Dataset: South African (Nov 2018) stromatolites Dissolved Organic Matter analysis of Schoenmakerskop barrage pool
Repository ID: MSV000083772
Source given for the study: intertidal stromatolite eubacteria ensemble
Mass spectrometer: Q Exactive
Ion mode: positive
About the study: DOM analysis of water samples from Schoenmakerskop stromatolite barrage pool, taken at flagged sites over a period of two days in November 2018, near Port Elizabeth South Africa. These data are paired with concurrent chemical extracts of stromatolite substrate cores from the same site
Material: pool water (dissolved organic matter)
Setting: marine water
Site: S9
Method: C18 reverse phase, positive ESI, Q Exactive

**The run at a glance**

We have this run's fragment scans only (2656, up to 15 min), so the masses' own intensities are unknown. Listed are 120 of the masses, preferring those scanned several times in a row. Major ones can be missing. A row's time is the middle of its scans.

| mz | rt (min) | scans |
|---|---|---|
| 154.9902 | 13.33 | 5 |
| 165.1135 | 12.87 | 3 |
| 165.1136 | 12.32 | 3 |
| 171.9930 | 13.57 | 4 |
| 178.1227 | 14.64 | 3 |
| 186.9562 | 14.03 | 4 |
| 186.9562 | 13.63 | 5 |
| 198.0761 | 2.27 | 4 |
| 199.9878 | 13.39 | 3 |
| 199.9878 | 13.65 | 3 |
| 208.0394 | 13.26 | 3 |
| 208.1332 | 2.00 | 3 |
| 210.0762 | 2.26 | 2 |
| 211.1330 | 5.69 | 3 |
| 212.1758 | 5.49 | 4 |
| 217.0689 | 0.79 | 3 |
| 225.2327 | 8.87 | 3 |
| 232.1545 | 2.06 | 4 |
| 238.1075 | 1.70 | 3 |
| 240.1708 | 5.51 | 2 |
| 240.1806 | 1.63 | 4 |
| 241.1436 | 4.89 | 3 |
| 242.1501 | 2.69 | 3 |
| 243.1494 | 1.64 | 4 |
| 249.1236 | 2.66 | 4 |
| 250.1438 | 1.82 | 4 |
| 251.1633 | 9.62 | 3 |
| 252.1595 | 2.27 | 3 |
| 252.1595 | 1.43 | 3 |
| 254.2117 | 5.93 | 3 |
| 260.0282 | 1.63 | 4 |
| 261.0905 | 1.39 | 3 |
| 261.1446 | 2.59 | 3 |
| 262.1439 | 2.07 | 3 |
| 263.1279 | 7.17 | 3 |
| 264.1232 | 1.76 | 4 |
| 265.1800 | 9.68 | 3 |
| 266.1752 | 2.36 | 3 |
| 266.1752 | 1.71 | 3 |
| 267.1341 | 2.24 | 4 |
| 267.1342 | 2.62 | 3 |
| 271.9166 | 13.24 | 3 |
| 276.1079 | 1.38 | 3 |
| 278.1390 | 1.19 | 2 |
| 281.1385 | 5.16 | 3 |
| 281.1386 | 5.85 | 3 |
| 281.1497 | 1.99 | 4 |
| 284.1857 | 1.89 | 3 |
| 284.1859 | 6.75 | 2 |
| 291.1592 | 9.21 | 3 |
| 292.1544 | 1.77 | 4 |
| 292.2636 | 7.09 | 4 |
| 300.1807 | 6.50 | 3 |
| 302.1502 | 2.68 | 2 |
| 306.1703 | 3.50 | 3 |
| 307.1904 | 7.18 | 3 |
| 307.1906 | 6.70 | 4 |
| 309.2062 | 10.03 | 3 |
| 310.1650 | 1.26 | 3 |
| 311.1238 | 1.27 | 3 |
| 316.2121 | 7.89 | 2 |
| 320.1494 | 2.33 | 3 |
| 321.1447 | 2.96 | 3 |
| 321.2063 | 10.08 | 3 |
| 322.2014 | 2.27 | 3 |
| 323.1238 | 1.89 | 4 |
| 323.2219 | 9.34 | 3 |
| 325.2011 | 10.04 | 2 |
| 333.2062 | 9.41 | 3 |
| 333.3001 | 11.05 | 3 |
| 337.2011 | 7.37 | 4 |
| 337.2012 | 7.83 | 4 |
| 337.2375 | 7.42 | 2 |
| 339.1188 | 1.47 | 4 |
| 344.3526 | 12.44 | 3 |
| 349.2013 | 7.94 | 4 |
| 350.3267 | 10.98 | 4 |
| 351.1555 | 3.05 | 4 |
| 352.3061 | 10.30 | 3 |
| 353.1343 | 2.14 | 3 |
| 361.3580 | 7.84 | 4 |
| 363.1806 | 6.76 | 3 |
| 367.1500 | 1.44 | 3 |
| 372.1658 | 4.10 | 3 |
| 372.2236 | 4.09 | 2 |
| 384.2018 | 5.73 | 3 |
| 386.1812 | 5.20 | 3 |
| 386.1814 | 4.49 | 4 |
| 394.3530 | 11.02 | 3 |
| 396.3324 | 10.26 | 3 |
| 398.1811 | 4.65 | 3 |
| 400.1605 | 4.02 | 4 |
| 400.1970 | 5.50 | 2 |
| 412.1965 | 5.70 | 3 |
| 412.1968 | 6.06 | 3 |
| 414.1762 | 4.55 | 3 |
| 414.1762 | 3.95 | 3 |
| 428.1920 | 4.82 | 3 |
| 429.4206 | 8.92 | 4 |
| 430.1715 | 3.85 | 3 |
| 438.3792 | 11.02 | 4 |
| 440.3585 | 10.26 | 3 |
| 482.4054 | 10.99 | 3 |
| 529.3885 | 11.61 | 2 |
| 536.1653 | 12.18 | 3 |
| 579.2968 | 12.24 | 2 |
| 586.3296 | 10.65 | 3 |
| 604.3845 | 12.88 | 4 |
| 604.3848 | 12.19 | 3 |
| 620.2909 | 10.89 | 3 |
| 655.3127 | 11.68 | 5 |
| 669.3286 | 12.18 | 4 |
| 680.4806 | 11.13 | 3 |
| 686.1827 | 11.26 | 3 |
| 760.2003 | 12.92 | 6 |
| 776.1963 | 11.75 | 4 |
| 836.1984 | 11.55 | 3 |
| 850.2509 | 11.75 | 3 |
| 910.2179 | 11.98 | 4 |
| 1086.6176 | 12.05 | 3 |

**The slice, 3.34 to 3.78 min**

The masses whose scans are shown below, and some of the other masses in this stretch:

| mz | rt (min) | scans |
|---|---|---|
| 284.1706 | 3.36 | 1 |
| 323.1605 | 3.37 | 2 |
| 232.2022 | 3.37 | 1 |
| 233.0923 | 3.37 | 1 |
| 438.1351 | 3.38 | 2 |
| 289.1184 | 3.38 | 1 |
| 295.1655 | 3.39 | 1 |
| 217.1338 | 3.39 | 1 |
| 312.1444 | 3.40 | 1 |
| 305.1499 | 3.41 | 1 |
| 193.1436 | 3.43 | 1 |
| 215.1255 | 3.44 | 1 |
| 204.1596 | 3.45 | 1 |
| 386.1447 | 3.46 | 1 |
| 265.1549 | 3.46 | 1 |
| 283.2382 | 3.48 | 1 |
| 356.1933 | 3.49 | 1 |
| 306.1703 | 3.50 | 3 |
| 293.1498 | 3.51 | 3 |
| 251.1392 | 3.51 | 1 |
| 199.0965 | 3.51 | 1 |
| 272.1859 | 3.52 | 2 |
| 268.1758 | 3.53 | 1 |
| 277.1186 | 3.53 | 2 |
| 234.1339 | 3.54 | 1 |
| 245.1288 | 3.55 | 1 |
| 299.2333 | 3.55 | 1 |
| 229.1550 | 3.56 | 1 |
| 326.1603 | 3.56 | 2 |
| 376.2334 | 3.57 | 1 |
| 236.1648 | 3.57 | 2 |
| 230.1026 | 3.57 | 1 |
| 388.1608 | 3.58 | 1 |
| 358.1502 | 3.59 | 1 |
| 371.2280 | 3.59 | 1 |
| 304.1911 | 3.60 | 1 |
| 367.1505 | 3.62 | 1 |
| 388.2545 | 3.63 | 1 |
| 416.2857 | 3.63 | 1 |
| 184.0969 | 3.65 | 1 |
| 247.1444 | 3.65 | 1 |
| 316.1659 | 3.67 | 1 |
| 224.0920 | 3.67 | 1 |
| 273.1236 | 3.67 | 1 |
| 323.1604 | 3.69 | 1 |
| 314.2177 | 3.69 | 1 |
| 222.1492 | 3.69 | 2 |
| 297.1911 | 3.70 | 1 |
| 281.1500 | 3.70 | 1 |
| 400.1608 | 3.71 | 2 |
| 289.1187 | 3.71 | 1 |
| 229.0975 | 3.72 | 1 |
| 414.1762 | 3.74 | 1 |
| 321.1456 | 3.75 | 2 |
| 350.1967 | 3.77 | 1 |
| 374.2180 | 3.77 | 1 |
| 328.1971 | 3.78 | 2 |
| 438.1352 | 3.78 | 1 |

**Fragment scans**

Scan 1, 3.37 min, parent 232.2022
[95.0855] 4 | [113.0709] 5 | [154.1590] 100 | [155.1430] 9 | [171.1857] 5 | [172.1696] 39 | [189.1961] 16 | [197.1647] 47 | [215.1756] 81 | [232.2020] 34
Likely formula C11H25N3O2 ([M+H]+, ion C11H26N3O2+). Confidence 0.77.
Assigned peaks: 232.2020 precursor; 215.1756 C11H23N2O2+ loss of NH3; 197.1647 C11H21N2O+ loss of H2O + NH3; 189.1961 C10H25N2O+ loss of HNCO; 172.1696 C10H22NO+ loss of CH4N2O; 171.1857 C10H23N2+ loss of CH3NO2; 155.1430 C10H19O+ loss of CH7N3O; 154.1590 C10H20N+ loss of CH6N2O2; 113.0709 C5H9N2O+; 95.0855 C7H11+

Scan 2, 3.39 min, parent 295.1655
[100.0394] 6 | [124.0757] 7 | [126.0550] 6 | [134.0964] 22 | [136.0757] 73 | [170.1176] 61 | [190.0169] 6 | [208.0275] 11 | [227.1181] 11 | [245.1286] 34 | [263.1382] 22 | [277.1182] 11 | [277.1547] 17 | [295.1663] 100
The ion is C15H23N2O4+. Confidence 0.98.
Assigned peaks: 295.1663 precursor; 277.1547 C15H21N2O3+ loss of H2O; 263.1382 C14H19N2O3+ loss of CH4O; 245.1286 C14H17N2O2+; 227.1181 C14H15N2O+; 170.1176 C9H16NO2+ loss of C6H7NO2; 136.0757 C8H10NO+ loss of C7H13NO3; 134.0964 C9H12N+ loss of C6H11NO4; 126.0550 C6H8NO2+ loss of C9H15NO2; 124.0757 C7H10NO+ loss of C8H13NO3; 100.0394 C4H6NO2+ loss of C11H17NO2

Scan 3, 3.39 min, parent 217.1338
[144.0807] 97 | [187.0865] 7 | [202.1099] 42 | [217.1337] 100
Likely formula C13H16N2O ([M+H]+, ion C13H17N2O+). Confidence 0.74. Likely class: Indoles and derivatives.
Assigned peaks: 217.1337 precursor; 202.1099 C12H14N2O+•; 187.0865 C11H11N2O+ loss of C2H6; 144.0807 C10H10N+ loss of C3H7NO

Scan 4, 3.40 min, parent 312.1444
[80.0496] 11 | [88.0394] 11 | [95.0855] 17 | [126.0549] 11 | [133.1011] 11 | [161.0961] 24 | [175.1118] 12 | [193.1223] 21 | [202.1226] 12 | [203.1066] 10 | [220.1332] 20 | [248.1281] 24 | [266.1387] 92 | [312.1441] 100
Putatively 3-Pyrrolidineacetic acid, 2-carboxy-4-[(1Z,3E,5R)-5-carboxy-1-methyl-1,3-hexadien-1-yl]-, (2S,3S,4S)- (C15H21NO6, [M+H]+): C(C)(=CC=CC(C)C(=O)O)C1CNC(C(=O)O)C1CC(=O)O Regioisomers cannot be ruled out by MS2.
Assigned peaks: 312.1441 precursor; 266.1387 C14H20NO4+ loss of CH2O2; 248.1281 C14H18NO3+ loss of CH2O2 + H2O; 220.1332 C13H18NO2+ loss of C2H4O4; 203.1066 C13H15O2+ loss of C2H7NO4; 202.1226 C13H16NO+ loss of C2H6O5; 193.1223 C12H17O2+ loss of C3H5NO4; 175.1118 C12H15O+ loss of C3H7NO5; 161.0961 C11H13O+ loss of C4H9NO5; 133.1011 C10H13+ loss of C5H9NO6; 126.0549 C6H8NO2+ loss of C9H14O4; 95.0855 C7H11+; 88.0394 C3H6NO2+; 80.0496 C5H6N+

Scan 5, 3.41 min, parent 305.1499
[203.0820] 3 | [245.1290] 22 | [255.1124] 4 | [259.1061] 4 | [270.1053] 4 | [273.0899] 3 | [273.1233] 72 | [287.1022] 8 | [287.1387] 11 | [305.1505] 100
The ion is C16H21N2O4+. Confidence 0.99.
Assigned peaks: 305.1505 precursor; 287.1387 C16H19N2O3+ loss of H2O; 273.1233 C15H17N2O3+ loss of CH4O; 255.1124 C15H15N2O2+; 245.1290 C14H17N2O2+ loss of C2H4O2; 203.0820 C11H11N2O2+ loss of C5H10O2

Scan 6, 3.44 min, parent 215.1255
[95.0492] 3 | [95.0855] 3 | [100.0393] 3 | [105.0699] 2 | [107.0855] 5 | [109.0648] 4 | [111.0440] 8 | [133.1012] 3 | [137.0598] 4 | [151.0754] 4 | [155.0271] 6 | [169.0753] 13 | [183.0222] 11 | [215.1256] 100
The ion is C9H20NaO4+. Another ion of the same compound would help confirm this.

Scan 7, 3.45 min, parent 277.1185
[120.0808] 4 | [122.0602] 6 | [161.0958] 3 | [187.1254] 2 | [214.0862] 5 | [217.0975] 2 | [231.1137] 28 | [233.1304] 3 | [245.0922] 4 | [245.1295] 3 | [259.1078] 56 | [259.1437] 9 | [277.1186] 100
The ion is C14H17N2O4+. Confidence 1.00.
Assigned peaks: 277.1186 precursor; 259.1078 C14H15N2O3+ loss of H2O; 245.0922 C13H13N2O3+ loss of CH4O; 231.1137 C13H15N2O2+ loss of CH2O2; 217.0975 C12H13N2O2+ loss of C2H4O2; 214.0862 C13H12NO2+ loss of CH5NO2; 161.0958 C11H13O+ loss of C3H4N2O3; 122.0602 C7H8NO+ loss of C7H9NO3; 120.0808 C8H10N+ loss of C6H7NO4

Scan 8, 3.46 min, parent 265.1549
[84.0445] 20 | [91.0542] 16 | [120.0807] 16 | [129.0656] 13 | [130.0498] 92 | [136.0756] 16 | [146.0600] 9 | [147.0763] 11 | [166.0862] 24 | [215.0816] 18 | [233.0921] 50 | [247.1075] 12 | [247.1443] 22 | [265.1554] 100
The ion is C14H21N2O3+. Confidence 0.99.
Assigned peaks: 265.1554 precursor; 247.1443 C14H19N2O2+ loss of H2O; 166.0862 C9H12NO2+ loss of C5H9NO; 147.0763 C5H11N2O3+ loss of C9H10; 146.0600 C9H8NO+ loss of C5H13NO2; 136.0756 C8H10NO+ loss of C6H11NO2; 130.0498 C5H8NO3+ loss of C9H13N; 129.0656 C5H9N2O2+ loss of C9H12O; 120.0807 C8H10N+ loss of C6H11NO3; 91.0542 C7H7+ loss of C7H14N2O3; 84.0445 C4H6NO+ loss of C10H15NO2

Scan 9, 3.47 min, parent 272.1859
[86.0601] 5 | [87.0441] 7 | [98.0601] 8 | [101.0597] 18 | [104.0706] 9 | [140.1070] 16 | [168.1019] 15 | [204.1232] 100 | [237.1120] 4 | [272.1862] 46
Tentative composition C14H26NO4+. Confidence 0.80.
Assigned peaks: 272.1862 precursor; 204.1232 C9H18NO4+ loss of C5H8; 168.1019 C9H14NO2+ loss of C5H12O2; 140.1070 C8H14NO+ loss of C6H12O3; 104.0706 C4H10NO2+ loss of C10H16O2; 101.0597 C5H9O2+ loss of C9H17NO2; 98.0601 C5H8NO+ loss of C9H18O3; 87.0441 C4H7O2+ loss of C10H19NO2; 86.0601 C4H8NO+ loss of C10H18O3

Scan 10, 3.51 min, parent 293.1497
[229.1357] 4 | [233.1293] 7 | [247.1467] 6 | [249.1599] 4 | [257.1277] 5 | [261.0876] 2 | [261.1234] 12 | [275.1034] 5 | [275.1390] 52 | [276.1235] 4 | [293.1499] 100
The ion is C15H21N2O4+. Confidence 1.00.
Assigned peaks: 293.1499 precursor; 276.1235 C15H18NO4+ loss of NH3; 275.1390 C15H19N2O3+ loss of H2O; 261.1234 C14H17N2O3+ loss of CH4O; 257.1277 C15H17N2O2+ loss of 2 H2O; 249.1599 C14H21N2O2+ loss of CO2; 233.1293 C13H17N2O2+ loss of C2H4O2

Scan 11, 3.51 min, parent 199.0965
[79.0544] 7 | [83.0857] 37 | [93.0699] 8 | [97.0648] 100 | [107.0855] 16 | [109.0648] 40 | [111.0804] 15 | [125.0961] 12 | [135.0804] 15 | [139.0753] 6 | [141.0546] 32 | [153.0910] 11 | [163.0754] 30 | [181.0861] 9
The ion is C10H15O4+. Confidence 1.00.
Assigned peaks: 181.0861 C10H13O3+ loss of H2O; 163.0754 C10H11O2+ loss of 2 H2O; 153.0910 C9H13O2+ loss of CH2O2; 141.0546 C7H9O3+ loss of C3H6O; 139.0753 C8H11O2+ loss of C2H4O2; 135.0804 C9H11O+ loss of CH2O2 + H2O; 125.0961 C8H13O+ loss of C2H2O3; 111.0804 C7H11O+ loss of C3H4O3; 109.0648 C7H9O+ loss of C3H6O3; 107.0855 C8H11+ loss of C2H4O4; 97.0648 C6H9O+ loss of C4H6O3; 93.0699 C7H9+ loss of C3H6O4; 83.0857 C6H11+ loss of C4H4O4; 79.0544 C6H7+ loss of C4H8O4

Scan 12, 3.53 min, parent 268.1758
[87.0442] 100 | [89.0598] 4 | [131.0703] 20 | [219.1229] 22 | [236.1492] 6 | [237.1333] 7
The ion is C11H26NO6+. Confidence 1.00.
Assigned peaks: 237.1333 C10H21O6+ loss of CH5N; 236.1492 C10H22NO5+ loss of CH4O; 219.1229 C10H19O5+; 131.0703 C6H11O3+; 89.0598 C4H9O2+ loss of C7H17NO4; 87.0442 C4H7O2+

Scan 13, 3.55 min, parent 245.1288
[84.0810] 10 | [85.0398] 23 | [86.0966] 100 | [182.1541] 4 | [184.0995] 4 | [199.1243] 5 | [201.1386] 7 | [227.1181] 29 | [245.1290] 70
The ion is C14H17N2O2+. Confidence 1.00.
Assigned peaks: 245.1290 precursor; 227.1181 C14H15N2O+ loss of H2O; 201.1386 C13H17N2+ loss of CO2; 86.0966 C5H12N+ loss of C9H5NO2; 85.0398 C3H5N2O+ loss of C11H12O; 84.0810 C5H10N+ loss of C9H7NO2

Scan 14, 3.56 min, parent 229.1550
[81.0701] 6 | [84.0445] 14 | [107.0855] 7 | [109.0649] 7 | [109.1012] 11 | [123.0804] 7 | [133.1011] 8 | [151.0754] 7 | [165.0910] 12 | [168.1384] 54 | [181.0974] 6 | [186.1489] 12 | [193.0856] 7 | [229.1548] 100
The ion is C11H21N2O3+. Another ion of the same compound would help confirm this. Confidence 0.97.
Assigned peaks: 229.1548 precursor; 186.1489 C10H20NO2+ loss of HNCO; 181.0974 C9H13N2O2+; 168.1384 C10H18NO+ loss of CH3NO2; 165.0910 C10H13O2+; 151.0754 C9H11O2+; 133.1011 C10H13+; 123.0804 C8H11O+ loss of C3H10N2O2; 109.1012 C8H13+ loss of C3H8N2O3; 109.0649 C7H9O+ loss of C4H12N2O2; 107.0855 C8H11+ loss of C3H10N2O3; 84.0445 C4H6NO+ loss of C7H15NO2; 81.0701 C6H9+ loss of C5H12N2O3

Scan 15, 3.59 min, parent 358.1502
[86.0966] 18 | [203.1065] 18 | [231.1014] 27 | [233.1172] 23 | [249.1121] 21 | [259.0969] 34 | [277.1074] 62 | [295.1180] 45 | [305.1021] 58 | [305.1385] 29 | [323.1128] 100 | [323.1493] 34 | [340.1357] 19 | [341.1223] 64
The ion is C16H24NO8+. Confidence 1.00.
Assigned peaks: 341.1223 C16H21O8+ loss of NH3; 323.1128 C16H19O7+ loss of H2O + NH3; 305.1021 C16H17O6+ loss of 2 H2O + NH3; 295.1180 C15H19O6+ loss of CH5NO2; 277.1074 C15H17O5+; 259.0969 C15H15O4+; 249.1121 C14H17O4+ loss of C2H7NO4; 233.1172 C14H17O3+ loss of C2H7NO5; 231.1014 C14H15O3+; 203.1065 C13H15O2+ loss of C3H9NO6

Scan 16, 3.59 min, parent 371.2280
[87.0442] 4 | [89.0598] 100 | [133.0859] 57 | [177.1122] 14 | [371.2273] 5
The ion is C16H35O9+. Confidence 0.99. Likely class: Organooxygen compounds.
Assigned peaks: 371.2273 precursor; 177.1122 C8H17O4+ loss of C8H18O5; 133.0859 C6H13O3+; 89.0598 C4H9O2+; 87.0442 C4H7O2+

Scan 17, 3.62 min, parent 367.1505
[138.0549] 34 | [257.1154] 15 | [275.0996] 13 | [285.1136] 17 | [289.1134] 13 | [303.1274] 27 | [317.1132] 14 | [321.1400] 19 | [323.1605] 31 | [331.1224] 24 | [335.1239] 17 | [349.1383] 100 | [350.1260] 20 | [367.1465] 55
Likely formula C17H22N2O7 ([M+H]+, ion C17H23N2O7+). A better scan would help confirm this. Confidence 0.85.
Assigned peaks: 367.1465 precursor; 349.1383 C17H21N2O6+ loss of H2O; 335.1239 C16H19N2O6+ loss of CH4O; 323.1605 C16H23N2O5+ loss of CO2; 317.1132 C16H17N2O5+; 275.0996 C11H17NO7+•; 138.0549 C7H8NO2+

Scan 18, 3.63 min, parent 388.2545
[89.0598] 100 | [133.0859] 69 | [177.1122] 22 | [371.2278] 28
Best structure, with high confidence: Octaethylene glycol, OCCOCCOCCOCCOCCOCCOCCOCCO (C16H34O9, [M+NH4]+). Confidence 0.91. Likely class: Organooxygen compounds.
Ranked candidates for C16H34O9 [M+NH4]+: 91% Octaethylene glycol, OCCOCCOCCOCCOCCOCCOCCOCCO; 9% other
Assigned peaks: 371.2278 C16H35O9+ loss of NH3; 177.1122 C8H17O4+ from *CCOCCOCCOCCO; 133.0859 C6H13O3+ from *CCOCCOCCO; 89.0598 C4H9O2+ from *CCOCCO

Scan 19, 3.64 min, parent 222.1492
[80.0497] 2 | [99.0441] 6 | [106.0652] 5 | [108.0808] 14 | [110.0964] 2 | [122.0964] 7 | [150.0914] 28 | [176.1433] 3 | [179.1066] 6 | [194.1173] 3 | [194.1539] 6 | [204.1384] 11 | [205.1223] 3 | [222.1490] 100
The ion is C13H20NO2+. Confidence 1.00.
Assigned peaks: 222.1490 precursor; 205.1223 C13H17O2+ loss of NH3; 204.1384 C13H18NO+ loss of H2O; 194.1539 C12H20NO+ loss of CO; 194.1173 C11H16NO2+ loss of C2H4; 179.1066 C11H15O2+ loss of C2H5N; 176.1433 C12H18N+ loss of CH2O2; 150.0914 C9H12NO+ loss of C4H8O; 122.0964 C8H12N+ loss of C5H8O2; 110.0964 C7H12N+ loss of C6H8O2; 108.0808 C7H10N+ loss of C6H10O2; 106.0652 C7H8N+ loss of C6H12O2; 99.0441 C5H7O2+ loss of C8H13N; 80.0497 C5H6N+ loss of C8H14O2

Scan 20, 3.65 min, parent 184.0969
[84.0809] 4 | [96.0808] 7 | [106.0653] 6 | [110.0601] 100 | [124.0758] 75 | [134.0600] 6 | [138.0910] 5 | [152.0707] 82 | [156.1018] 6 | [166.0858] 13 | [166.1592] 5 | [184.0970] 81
Likely formula C9H13NO3 ([M+H]+, ion C9H14NO3+). Confidence 0.82.
Assigned peaks: 184.0970 precursor; 166.0858 C9H12NO2+ loss of H2O; 156.1018 C8H14NO2+ loss of CO; 152.0707 C8H10NO2+ loss of CH4O; 138.0910 C8H12NO+ loss of CH2O2; 134.0600 C8H8NO+; 124.0758 C7H10NO+ loss of C2H4O2; 110.0601 C6H8NO+ loss of C3H6O2; 106.0653 C7H8N+ loss of C2H6O3; 96.0808 C6H10N+ loss of C3H4O3; 84.0809 C5H10N+ loss of C4H4O3

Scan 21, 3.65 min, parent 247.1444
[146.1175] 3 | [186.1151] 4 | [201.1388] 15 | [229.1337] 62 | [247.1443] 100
The ion is C14H19N2O2+. Confidence 1.00.
Assigned peaks: 247.1443 precursor; 229.1337 C14H17N2O+ loss of H2O; 201.1388 C13H17N2+ loss of CH2O2

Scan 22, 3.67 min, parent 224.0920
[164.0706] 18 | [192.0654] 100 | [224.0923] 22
The ion is C11H14NO4+. Confidence 0.99.
Assigned peaks: 224.0923 precursor; 192.0654 C10H10NO3+ loss of CH4O; 164.0706 C9H10NO2+ loss of C2H4O2

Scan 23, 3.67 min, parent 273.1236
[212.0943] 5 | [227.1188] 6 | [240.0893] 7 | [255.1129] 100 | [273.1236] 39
The ion is C15H17N2O3+. Confidence 1.00.
Assigned peaks: 273.1236 precursor; 255.1129 C15H15N2O2+ loss of H2O; 227.1188 C14H15N2O+ loss of CH2O2

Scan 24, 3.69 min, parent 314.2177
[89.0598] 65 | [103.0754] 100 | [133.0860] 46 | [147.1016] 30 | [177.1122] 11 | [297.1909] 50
Likely formula C13H28O7 ([M+NH4]+, ion C13H32NO7+). Confidence 0.99.
Ranked candidates for C13H28O7 [M+NH4]+: 46% hexaethylene glycol monomethyl ether, COCCOCCOCCOCCOCCOCCO; 54% other
Assigned peaks: 297.1909 C13H29O7+ loss of NH3; 147.1016 C7H15O3+; 133.0860 C6H13O3+; 103.0754 C5H11O2+; 89.0598 C4H9O2+

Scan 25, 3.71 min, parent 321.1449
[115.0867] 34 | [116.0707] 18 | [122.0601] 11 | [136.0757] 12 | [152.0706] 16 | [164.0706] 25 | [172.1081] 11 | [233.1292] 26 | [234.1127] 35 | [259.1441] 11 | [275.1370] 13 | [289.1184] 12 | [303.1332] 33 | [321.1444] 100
The ion is C16H21N2O5+. Confidence 0.98.
Assigned peaks: 321.1444 precursor; 303.1332 C16H19N2O4+ loss of H2O; 289.1184 C15H17N2O4+ loss of CH4O; 259.1441 C15H19N2O2+ loss of CH2O3; 234.1127 C13H16NO3+ loss of C3H5NO2; 233.1292 C13H17N2O2+ loss of C3H4O3; 164.0706 C9H10NO2+ loss of C7H11NO3; 152.0706 C8H10NO2+ loss of C8H11NO3; 136.0757 C8H10NO+ loss of C8H11NO4; 122.0601 C7H8NO+ loss of C9H13NO4; 116.0707 C5H10NO2+; 115.0867 C5H11N2O+

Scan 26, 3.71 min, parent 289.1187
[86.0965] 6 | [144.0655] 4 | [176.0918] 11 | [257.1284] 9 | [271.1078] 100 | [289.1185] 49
The ion is C15H17N2O4+. Confidence 1.00.
Assigned peaks: 289.1185 precursor; 271.1078 C15H15N2O3+ loss of H2O; 144.0655 C6H10NO3+ loss of C9H7NO; 86.0965 C5H12N+

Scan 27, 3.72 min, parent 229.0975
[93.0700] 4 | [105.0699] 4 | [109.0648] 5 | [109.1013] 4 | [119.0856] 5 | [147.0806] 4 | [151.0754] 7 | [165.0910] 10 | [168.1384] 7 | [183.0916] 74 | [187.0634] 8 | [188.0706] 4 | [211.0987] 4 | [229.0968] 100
The ion is C13H13N2O2+. Confidence 0.94.
Assigned peaks: 229.0968 precursor; 188.0706 C11H10NO2+ loss of C2H3N; 187.0634 C11H9NO2+•; 183.0916 C12H11N2+ loss of CH2O2; 151.0754 C9H11O2+ loss of C4H2N2; 147.0806 C10H11O+ loss of C3H2N2O; 119.0856 C9H11+ loss of C4H2N2O2; 109.0648 C7H9O+ loss of C6H4N2O; 105.0699 C8H9+ loss of C5H4N2O2; 93.0700 C7H9+ loss of C6H4N2O2

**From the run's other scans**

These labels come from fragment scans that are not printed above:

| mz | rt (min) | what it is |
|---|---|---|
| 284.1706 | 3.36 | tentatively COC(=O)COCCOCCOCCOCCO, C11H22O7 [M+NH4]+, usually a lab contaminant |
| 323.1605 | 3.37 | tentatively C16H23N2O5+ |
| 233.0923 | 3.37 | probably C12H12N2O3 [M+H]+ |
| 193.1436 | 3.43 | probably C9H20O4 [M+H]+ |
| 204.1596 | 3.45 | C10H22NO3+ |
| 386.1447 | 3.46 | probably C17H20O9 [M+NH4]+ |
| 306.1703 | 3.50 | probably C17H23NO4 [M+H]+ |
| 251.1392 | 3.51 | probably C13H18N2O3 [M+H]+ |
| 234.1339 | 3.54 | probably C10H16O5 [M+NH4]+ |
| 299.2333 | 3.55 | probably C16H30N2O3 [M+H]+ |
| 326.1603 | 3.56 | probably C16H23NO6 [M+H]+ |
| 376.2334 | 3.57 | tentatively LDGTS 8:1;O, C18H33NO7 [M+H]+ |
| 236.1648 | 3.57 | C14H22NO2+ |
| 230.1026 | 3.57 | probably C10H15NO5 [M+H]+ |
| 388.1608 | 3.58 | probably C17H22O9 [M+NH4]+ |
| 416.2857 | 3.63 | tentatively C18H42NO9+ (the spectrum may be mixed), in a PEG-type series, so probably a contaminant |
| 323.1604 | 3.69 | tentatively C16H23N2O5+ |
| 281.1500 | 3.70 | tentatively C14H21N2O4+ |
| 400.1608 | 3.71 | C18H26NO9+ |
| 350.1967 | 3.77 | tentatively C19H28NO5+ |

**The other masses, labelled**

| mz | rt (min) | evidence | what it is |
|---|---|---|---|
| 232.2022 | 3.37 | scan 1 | probably C11H25N3O2 [M+H]+ |
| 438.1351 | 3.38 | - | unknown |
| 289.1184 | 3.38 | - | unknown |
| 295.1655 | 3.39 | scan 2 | C15H23N2O4+ |
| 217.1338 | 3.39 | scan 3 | probably C13H16N2O [M+H]+ |
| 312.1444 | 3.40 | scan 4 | putatively 3-Pyrrolidineacetic acid, 2-carboxy-4-[(1Z,3E,5R)-5-carboxy-1-methyl-1,3-hexadien-1-yl]-, (2S,3S,4S)-, C15H21NO6 [M+H]+ |
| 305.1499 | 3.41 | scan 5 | C16H21N2O4+ |
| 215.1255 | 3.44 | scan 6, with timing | probably [M+Na]+ of the molecule that gives 193.1436 (C9H20O4) |
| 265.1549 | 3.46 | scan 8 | C14H21N2O3+ |
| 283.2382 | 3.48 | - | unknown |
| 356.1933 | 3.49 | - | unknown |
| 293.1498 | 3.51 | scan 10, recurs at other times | C15H21N2O4+ (perhaps background, or a peak's tail) |
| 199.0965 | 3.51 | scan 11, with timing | probably [M+H-H2O]+ of the molecule that gives 234.1339 (C10H16O5) |
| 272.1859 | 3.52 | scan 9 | tentatively C14H26NO4+ |
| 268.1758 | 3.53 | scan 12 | C11H26NO6+ |
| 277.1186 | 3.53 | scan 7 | C14H17N2O4+ |
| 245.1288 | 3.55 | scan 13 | C14H17N2O2+ |
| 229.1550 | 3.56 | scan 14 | probably C11H21N2O3+ |
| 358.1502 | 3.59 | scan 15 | C16H24NO8+ |
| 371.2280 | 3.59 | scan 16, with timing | probably [M+H]+ of the molecule that gives 388.2545 (Octaethylene glycol), usually a lab contaminant |
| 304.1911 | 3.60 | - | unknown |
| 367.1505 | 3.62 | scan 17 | probably C17H22N2O7 [M+H]+ |
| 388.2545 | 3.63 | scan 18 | Octaethylene glycol, C16H34O9 [M+NH4]+, usually a lab contaminant |
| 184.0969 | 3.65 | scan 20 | probably C9H13NO3 [M+H]+ |
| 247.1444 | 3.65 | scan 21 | C14H19N2O2+ |
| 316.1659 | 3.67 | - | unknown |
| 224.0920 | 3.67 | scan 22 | C11H14NO4+ |
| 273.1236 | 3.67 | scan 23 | C15H17N2O3+ |
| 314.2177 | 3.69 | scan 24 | probably C13H28O7 [M+NH4]+ |
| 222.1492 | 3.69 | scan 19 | C13H20NO2+ |
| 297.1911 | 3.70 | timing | probably [M+H]+ of the molecule that gives 314.2177 (C13H28O7) |
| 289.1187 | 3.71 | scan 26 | C15H17N2O4+ |
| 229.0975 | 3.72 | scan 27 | C13H13N2O2+ |
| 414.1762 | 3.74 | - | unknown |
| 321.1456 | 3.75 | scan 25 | C16H21N2O5+ |
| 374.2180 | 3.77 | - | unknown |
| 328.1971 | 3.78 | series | probably an ethoxylated polymer, in a series 44.026 Da apart in neutral mass |
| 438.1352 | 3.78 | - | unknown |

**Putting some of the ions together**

- At 3.43 min, 2 masses probably come from one molecule, C9H20O4: 193.1436 [M+H]+ and 215.1255 [M+Na]+.
- At 3.54 min, 2 masses probably come from one molecule, C10H16O5: 234.1339 [M+NH4]+ and 199.0965 [M+H-H2O]+.
- At 3.63 min, 2 masses probably come from one molecule, Octaethylene glycol (C16H34O9), usually a lab contaminant: 388.2545 [M+NH4]+ and 371.2280 [M+H]+.
- At 3.69 min, 2 masses probably come from one molecule, C13H28O7: 314.2177 [M+NH4]+ and 297.1911 [M+H]+.